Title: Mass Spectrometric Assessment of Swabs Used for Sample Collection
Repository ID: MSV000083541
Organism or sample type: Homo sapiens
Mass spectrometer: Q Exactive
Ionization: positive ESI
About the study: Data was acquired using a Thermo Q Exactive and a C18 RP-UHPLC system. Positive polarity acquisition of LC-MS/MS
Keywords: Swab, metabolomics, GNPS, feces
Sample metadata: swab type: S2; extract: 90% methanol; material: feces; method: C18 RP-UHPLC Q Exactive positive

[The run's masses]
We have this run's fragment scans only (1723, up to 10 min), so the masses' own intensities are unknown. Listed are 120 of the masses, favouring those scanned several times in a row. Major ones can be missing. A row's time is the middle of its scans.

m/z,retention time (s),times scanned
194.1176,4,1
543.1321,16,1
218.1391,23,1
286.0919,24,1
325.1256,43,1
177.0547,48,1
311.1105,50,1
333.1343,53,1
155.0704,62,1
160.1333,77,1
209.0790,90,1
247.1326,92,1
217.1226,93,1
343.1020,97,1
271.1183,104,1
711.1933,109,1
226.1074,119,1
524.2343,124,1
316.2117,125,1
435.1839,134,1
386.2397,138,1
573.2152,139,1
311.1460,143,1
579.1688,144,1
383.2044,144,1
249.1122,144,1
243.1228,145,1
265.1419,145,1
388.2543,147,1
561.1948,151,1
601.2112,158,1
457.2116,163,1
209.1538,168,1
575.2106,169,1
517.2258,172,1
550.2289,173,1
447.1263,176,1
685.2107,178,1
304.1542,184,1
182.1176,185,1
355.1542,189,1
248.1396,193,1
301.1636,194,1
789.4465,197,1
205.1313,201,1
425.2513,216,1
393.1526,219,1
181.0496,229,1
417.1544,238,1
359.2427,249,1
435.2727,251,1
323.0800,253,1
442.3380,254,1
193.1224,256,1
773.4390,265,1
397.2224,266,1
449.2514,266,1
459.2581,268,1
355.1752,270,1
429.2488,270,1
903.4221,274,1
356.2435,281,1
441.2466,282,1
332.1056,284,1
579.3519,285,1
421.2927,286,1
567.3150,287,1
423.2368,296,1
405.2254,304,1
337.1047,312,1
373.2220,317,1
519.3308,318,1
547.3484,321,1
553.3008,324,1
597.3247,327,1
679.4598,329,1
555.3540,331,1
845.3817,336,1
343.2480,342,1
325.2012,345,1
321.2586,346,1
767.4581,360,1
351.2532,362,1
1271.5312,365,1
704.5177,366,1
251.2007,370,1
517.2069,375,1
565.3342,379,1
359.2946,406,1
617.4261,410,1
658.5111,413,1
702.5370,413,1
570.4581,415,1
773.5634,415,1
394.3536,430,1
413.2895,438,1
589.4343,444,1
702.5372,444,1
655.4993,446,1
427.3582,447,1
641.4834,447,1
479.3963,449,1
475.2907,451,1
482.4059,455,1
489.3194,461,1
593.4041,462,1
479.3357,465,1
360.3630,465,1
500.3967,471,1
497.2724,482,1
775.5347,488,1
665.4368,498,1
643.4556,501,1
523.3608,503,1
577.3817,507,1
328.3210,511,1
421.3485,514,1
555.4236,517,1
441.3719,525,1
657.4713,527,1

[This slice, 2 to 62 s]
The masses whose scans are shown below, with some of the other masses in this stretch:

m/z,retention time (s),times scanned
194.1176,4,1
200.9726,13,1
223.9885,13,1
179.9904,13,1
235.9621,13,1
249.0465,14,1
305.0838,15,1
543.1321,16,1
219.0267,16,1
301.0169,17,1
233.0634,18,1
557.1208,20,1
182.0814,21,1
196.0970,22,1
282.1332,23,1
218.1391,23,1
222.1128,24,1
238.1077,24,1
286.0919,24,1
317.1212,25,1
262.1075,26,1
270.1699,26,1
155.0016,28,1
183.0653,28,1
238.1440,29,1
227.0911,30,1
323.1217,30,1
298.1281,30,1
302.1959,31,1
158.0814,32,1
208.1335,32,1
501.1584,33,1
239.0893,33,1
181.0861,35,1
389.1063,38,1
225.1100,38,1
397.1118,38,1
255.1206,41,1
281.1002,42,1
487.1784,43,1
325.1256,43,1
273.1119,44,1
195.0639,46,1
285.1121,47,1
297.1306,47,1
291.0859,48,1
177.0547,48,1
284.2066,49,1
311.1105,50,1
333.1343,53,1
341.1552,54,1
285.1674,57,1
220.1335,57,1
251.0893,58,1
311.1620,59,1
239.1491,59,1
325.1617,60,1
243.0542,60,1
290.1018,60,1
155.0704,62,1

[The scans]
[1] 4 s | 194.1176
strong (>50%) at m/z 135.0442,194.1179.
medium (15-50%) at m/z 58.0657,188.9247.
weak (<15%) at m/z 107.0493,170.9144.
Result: Tentatively (4-carboxyphenyl)methyl-trimethylazanium, C[N+](C)(C)Cc1ccc(C(=O)O)cc1 or a related isomer (C11H16NO2, [M]+). Class: Benzene and substituted derivatives.
Peak formulas, by exact mass: 58.0657: C3H8N+; 107.0493: C7H7O+ (C4H9NO lost); 135.0442: C8H7O2+ (C3H9N lost); 194.1179: C11H16NO2+ precursor
Candidates for C11H16NO2 [M]+, with the chance of each: (4-carboxyphenyl)methyl-trimethylazanium, C[N+](C)(C)Cc1ccc(C(=O)O)cc1 39%; (3-carboxyphenyl)methyl-trimethylazanium, C[N+](C)(C)Cc1cccc(C(=O)O)c1 3%; not listed 58%

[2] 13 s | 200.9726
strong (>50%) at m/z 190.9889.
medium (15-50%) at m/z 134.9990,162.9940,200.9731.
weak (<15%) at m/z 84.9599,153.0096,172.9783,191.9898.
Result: Likely calcium adduct ion: CaC8H3NO3+.

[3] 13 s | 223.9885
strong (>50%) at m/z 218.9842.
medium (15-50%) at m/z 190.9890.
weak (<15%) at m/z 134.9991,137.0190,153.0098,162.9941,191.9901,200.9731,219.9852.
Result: Likely metal adduct ion.

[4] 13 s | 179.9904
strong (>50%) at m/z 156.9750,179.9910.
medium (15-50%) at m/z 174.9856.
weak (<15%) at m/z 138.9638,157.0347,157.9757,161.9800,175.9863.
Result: Likely inorganic or metal-containing ion.

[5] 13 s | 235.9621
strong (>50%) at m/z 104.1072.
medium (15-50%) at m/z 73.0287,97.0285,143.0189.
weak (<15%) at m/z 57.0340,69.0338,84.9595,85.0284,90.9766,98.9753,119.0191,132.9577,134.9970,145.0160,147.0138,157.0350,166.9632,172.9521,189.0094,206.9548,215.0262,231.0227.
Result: Formula: undetermined. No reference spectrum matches.

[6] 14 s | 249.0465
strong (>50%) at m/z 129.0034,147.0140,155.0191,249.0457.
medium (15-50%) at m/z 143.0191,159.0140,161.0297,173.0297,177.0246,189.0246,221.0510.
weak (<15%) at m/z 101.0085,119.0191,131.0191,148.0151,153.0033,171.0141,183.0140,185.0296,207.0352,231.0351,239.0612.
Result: Losses from the precursor: CO to 221.0510, C2H4O2 to 189.0246. Formula: undetermined. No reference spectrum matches.

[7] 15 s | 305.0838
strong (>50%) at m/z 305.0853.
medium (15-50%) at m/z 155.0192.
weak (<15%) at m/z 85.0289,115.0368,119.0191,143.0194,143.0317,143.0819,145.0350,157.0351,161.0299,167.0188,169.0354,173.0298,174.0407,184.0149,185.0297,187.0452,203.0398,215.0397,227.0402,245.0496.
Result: Losses from the precursor: C6H10O5 to 143.0317. By mass alone: 85.0289 C4H5O2+. Ranked ion formulas (unconfirmed): C10H18NaO9+ 0.14. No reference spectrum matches.

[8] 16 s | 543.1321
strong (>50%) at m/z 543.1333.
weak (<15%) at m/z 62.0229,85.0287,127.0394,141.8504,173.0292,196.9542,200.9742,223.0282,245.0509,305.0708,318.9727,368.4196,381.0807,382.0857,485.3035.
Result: Best ion formula, uncertain: C21H28NaO15+.
Peak formulas, by exact mass: 85.0287: C4H5O2+; 127.0394: C6H7O3+; 245.0509: C6H13O10+; 305.0708: C8H17O12+; 381.0807: C15H18NaO10+; 543.1333: C21H28NaO15+ precursor

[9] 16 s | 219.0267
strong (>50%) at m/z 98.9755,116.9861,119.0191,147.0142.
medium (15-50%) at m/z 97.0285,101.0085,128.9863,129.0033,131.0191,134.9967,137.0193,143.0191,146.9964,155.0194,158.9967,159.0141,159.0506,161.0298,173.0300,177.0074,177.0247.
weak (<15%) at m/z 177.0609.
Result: By mass alone: 97.0285 C5H5O2+. Formula: undetermined. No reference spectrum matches.

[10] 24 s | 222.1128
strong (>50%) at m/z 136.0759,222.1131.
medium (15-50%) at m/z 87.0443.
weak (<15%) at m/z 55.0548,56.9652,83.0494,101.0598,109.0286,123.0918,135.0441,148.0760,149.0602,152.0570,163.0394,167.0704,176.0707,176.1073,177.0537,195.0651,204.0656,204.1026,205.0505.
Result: Best ion formula, uncertain: C12H16NO3+.
Peak formulas, by exact mass: 55.0548: C4H7+; 83.0494: C5H7O+; 87.0443: C4H7O2+; 101.0598: C5H9O2+; 109.0286: C6H5O2+; 135.0441: C8H7O2+ (C4H9NO lost); 136.0759: C8H10NO+ (C4H6O2 lost); 148.0760: C9H10NO+ (C3H6O2 lost); 149.0602: C9H9O2+ (C3H7NO lost); 163.0394: C9H7O3+ (C3H9N lost); 167.0704: C9H11O3+ (C3H5N lost); 176.0707: C10H10NO2+ (C2H6O lost); 176.1073: C11H14NO+ (CH2O2 lost); 204.1026: C12H14NO2+ (H2O lost); 222.1131: C12H16NO3+ precursor

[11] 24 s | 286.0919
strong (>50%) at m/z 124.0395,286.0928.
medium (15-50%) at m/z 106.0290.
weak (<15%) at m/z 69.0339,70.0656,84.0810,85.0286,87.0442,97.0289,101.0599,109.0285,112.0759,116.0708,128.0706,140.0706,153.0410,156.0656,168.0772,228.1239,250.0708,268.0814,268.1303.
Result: Ion formula C12H16NO7+; adduct and structure open.
Peak formulas, by exact mass: 70.0656: C4H8N+; 84.0810: C5H10N+; 85.0286: C4H5O2+; 87.0442: C4H7O2+; 97.0289: C5H5O2+; 101.0599: C5H9O2+; 106.0290: C6H4NO+; 109.0285: C6H5O2+; 124.0395: C6H6NO2+; 128.0706: C6H10NO2+; 140.0706: C7H10NO2+; 250.0708: C12H12NO5+ (2 H2O lost); 268.0814: C12H14NO6+ (H2O lost); 286.0928: C12H16NO7+ precursor

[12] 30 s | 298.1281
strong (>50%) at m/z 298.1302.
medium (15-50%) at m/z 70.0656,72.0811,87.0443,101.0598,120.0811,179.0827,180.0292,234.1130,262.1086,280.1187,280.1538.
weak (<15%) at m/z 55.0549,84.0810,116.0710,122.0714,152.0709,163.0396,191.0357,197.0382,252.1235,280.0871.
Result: Best ion formula, uncertain: C14H20NO6+.
Peak formulas, by exact mass: 55.0549: C4H7+; 70.0656: C4H8N+; 72.0811: C4H10N+; 84.0810: C5H10N+; 87.0443: C4H7O2+; 101.0598: C5H9O2+; 116.0710: C5H10NO2+; 120.0811: C8H10N+; 152.0709: C8H10NO2+; 163.0396: C9H7O3+; 180.0292: C8H6NO4+; 234.1130: C13H16NO3+ (CH2O2 + H2O lost); 252.1235: C13H18NO4+ (CH2O2 lost); 262.1086: C14H16NO4+ (2 H2O lost); 280.1187: C14H18NO5+ (H2O lost); 298.1302: C14H20NO6+ precursor

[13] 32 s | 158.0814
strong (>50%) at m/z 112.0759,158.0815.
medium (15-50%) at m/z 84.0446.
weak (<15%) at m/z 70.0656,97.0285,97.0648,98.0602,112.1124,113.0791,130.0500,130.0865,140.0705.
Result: Ion formula C7H12NO3+; adduct and structure open. Class: Carboxylic acids and derivatives.
Peak formulas, by exact mass: 84.0446: C4H6NO+ (C3H6O2 lost); 97.0285: C5H5O2+ (C2H7NO lost); 98.0602: C5H8NO+ (C2H4O2 lost); 112.0759: C6H10NO+ (CH2O2 lost); 130.0865: C6H12NO2+ (CO lost); 140.0705: C7H10NO2+ (H2O lost); 158.0815: C7H12NO3+ precursor
Candidates, with the chance of each: 2-(ethylamino)pentanedioic acid, CCNC(CCC(=O)O)C(=O)O as [M+H-H2O]+ 10%; 1-ethyl-5-oxopyrrolidine-2-carboxylic acid, CCN1C(=O)CCC1C(=O)O as [M+H]+ 6%; not listed 84%

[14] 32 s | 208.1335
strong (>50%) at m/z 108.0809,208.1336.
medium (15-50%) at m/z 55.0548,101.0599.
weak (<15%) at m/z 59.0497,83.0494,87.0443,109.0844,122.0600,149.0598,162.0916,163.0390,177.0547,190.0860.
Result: Ion formula C12H18NO2+; adduct and structure open.
Peak formulas, by exact mass: 55.0548: C4H7+; 83.0494: C5H7O+; 87.0443: C4H7O2+; 101.0599: C5H9O2+; 108.0809: C7H10N+; 122.0600: C7H8NO+ (C5H10O lost); 149.0598: C9H9O2+ (C3H9N lost); 162.0916: C10H12NO+ (C2H6O lost); 208.1336: C12H18NO2+ precursor

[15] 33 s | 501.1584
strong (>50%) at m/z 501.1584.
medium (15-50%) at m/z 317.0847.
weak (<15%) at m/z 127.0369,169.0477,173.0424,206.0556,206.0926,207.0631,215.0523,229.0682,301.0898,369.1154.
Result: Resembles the [M+Na]+ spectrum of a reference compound (COc1cc(OC2OC(COC3OCC(O)(CO)C3O)C(O)C(O)C2O)cc(OC)c1O, m/z 487.1422); the precursor differs by +CH2. That gives C20H30O13 ([M+Na]+). The link is tentative.
Peak formulas, by exact mass: 127.0369: C4H8NaO3+; 206.0556: C9H11NaO4+•; 207.0631: C9H12NaO4+; 301.0898: C11H18NaO8+; 317.0847: C11H18NaO9+; 369.1154: C15H22NaO9+; 501.1584: C20H30NaO13+ precursor

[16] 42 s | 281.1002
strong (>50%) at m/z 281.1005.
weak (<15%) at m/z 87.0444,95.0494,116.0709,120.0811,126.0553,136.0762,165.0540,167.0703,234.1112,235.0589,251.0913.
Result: Losses from the precursor: C2H6O to 235.0589. By mass alone: 136.0762 C8H10NO+, 126.0553 C6H8NO2+, 120.0811 C8H10N+, 116.0709 C5H10NO2+, 95.0494 C6H7O+, 87.0444 C4H7O2+. Commonly read as 136.0762 (tyrosine immonium), 120.0811 (phenylalanine immonium), though other structures fit. Formula: undetermined. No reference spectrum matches.

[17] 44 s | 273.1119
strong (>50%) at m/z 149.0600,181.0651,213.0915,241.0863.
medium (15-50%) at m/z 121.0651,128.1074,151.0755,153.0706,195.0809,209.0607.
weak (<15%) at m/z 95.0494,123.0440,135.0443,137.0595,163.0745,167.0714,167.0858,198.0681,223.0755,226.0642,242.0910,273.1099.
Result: Ion C16H17O4+, likely [M+H]+ of C16H16O4; structure open. Class: Stilbenes.
Peak formulas, by exact mass: 95.0494: C6H7O+; 121.0651: C8H9O+; 123.0440: C7H7O2+; 135.0443: C8H7O2+; 137.0595: C8H9O2+; 149.0600: C9H9O2+; 151.0755: C9H11O2+; 153.0706: C12H9+; 167.0714: C9H11O3+; 167.0858: C13H11+; 181.0651: C13H9O+ (C3H8O3 lost); 195.0809: C14H11O+ (C2H6O3 lost); 198.0681: C13H10O2+•; 209.0607: C14H9O2+; 213.0915: C14H13O2+ (C2H4O2 lost); 223.0755: C15H11O2+; 241.0863: C15H13O3+ (CH4O lost); 273.1099: C16H17O4+ precursor
Candidates for C16H16O4 [M+H]+, with the chance of each: 3,3'-dimethoxystilbene-4,4'-diol, COc1cc(C=Cc2ccc(O)c(OC)c2)ccc1O 9%; COc1ccc(C=Cc2ccc(OC)c(O)c2)cc1O 7%; not listed 84%

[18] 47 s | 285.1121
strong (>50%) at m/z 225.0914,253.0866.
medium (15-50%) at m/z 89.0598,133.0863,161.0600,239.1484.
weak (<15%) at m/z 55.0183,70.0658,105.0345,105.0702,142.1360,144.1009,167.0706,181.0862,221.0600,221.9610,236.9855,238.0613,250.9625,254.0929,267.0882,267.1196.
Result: Ion formula C17H17O4+; adduct and structure open.
Peak formulas, by exact mass: 55.0183: C3H3O+; 105.0345: C7H5O+; 105.0702: C8H9+; 161.0600: C10H9O2+; 167.0706: C9H11O3+; 181.0862: C10H13O3+; 221.0600: C15H9O2+; 225.0914: C15H13O2+ (C2H4O2 lost); 253.0866: C16H13O3+ (CH4O lost)

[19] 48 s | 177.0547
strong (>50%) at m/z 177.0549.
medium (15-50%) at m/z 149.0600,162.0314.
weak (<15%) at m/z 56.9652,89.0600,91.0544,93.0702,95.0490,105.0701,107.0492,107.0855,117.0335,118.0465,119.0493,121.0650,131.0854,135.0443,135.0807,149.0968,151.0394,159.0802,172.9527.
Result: Ion formula C10H9O3+; adduct and structure open.
Peak formulas, by exact mass: 91.0544: C7H7+ (C3H2O3 lost); 93.0702: C7H9+ (C3O3 lost); 95.0490: C6H7O+ (C4H2O2 lost); 105.0701: C8H9+ (C2O3 lost); 107.0492: C7H7O+ (C3H2O2 lost); 117.0335: C8H5O+ (C2H4O2 lost); 119.0493: C8H7O+ (C2H2O2 lost); 121.0650: C8H9O+ (C2O2 lost); 135.0443: C8H7O2+ (C2H2O lost); 149.0600: C9H9O2+ (CO lost); 151.0394: C8H7O3+ (C2H2 lost); 162.0314: C9H6O3+•; 177.0549: C10H9O3+ precursor

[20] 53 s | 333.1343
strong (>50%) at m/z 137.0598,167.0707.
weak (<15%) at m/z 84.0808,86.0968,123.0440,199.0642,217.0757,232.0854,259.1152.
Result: Ion formula C18H21O6+; adduct and structure open.
Peak formulas, by exact mass: 123.0440: C7H7O2+; 137.0598: C8H9O2+; 167.0707: C9H11O3+

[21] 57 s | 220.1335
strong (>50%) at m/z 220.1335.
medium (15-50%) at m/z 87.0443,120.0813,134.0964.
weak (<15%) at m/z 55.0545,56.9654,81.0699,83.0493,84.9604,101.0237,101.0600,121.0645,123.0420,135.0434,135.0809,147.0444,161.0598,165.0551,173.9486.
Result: Ion formula C13H18NO2+; adduct and structure open.
Peak formulas, by exact mass: 55.0545: C4H7+; 81.0699: C6H9+; 83.0493: C5H7O+; 87.0443: C4H7O2+; 101.0600: C5H9O2+; 120.0813: C8H10N+; 121.0645: C8H9O+ (C5H9NO lost); 134.0964: C9H12N+ (C4H6O2 lost); 135.0434: C8H7O2+ (C5H11N lost); 135.0809: C9H11O+ (C4H7NO lost); 147.0444: C9H7O2+ (C4H11N lost); 161.0598: C10H9O2+ (C3H9N lost); 220.1335: C13H18NO2+ precursor

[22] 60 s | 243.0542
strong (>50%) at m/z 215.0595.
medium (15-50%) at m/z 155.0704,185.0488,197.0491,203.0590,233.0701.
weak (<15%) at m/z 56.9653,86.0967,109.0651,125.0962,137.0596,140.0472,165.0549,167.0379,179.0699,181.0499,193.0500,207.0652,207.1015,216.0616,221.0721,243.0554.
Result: Likely metal adduct ion.

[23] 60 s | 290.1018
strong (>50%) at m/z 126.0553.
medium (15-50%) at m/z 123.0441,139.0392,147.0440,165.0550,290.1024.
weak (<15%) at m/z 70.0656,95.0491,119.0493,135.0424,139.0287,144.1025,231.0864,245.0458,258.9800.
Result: Ion C15H16NO5+, likely [M+H]+ of C15H15NO5; structure open.
Peak formulas, by exact mass: 70.0656: C4H8N+; 95.0491: C6H7O+; 119.0493: C8H7O+; 123.0441: C7H7O2+; 126.0553: C6H8NO2+; 139.0392: C7H7O3+; 147.0440: C9H7O2+; 165.0550: C9H9O3+; 245.0458: C13H9O5+ (C2H7N lost); 290.1024: C15H16NO5+ precursor

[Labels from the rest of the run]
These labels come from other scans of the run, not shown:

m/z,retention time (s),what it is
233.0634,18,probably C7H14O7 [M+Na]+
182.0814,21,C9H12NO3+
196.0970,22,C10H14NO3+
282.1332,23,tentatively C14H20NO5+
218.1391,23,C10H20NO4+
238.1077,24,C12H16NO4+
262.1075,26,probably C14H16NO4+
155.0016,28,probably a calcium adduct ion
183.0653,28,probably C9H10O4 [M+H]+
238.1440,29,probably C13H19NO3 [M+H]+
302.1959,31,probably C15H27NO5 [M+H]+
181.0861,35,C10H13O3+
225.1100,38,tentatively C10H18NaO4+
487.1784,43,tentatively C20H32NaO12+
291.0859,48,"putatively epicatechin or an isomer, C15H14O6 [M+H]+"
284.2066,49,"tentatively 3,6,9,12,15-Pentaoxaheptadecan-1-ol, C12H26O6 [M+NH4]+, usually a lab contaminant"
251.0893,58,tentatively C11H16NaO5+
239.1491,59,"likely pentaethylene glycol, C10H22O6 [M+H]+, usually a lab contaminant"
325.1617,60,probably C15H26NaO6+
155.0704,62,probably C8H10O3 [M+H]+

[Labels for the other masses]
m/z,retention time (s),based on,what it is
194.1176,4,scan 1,"tentatively (4-carboxyphenyl)methyl-trimethylazanium or an isomer, C11H16NO2 [M]+, usually a lab contaminant"
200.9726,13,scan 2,probably a calcium adduct ion
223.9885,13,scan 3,probably a metal adduct ion
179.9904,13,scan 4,probably an inorganic or metal-containing ion
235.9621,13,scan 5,no label
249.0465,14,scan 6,no label
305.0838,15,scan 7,no label
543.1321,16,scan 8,tentatively C21H28NaO15+
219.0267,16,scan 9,no label
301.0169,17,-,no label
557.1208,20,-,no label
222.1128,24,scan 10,tentatively C12H16NO3+
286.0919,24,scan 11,C12H16NO7+
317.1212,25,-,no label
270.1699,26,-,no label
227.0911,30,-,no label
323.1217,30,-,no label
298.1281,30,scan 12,tentatively C14H20NO6+
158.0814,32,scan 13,C7H12NO3+
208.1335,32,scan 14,C12H18NO2+
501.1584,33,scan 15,probably C20H30O13 [M+Na]+
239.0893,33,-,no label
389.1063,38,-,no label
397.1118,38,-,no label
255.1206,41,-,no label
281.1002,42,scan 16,no label
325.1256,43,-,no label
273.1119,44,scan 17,probably C16H16O4 [M+H]+
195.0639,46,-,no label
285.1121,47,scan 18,C17H17O4+
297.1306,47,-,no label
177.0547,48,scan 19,C10H9O3+
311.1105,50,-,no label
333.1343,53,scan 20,C18H21O6+
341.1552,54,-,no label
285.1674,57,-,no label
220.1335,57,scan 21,C13H18NO2+
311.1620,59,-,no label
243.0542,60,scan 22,probably a metal adduct ion
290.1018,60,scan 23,probably C15H15NO5 [M+H]+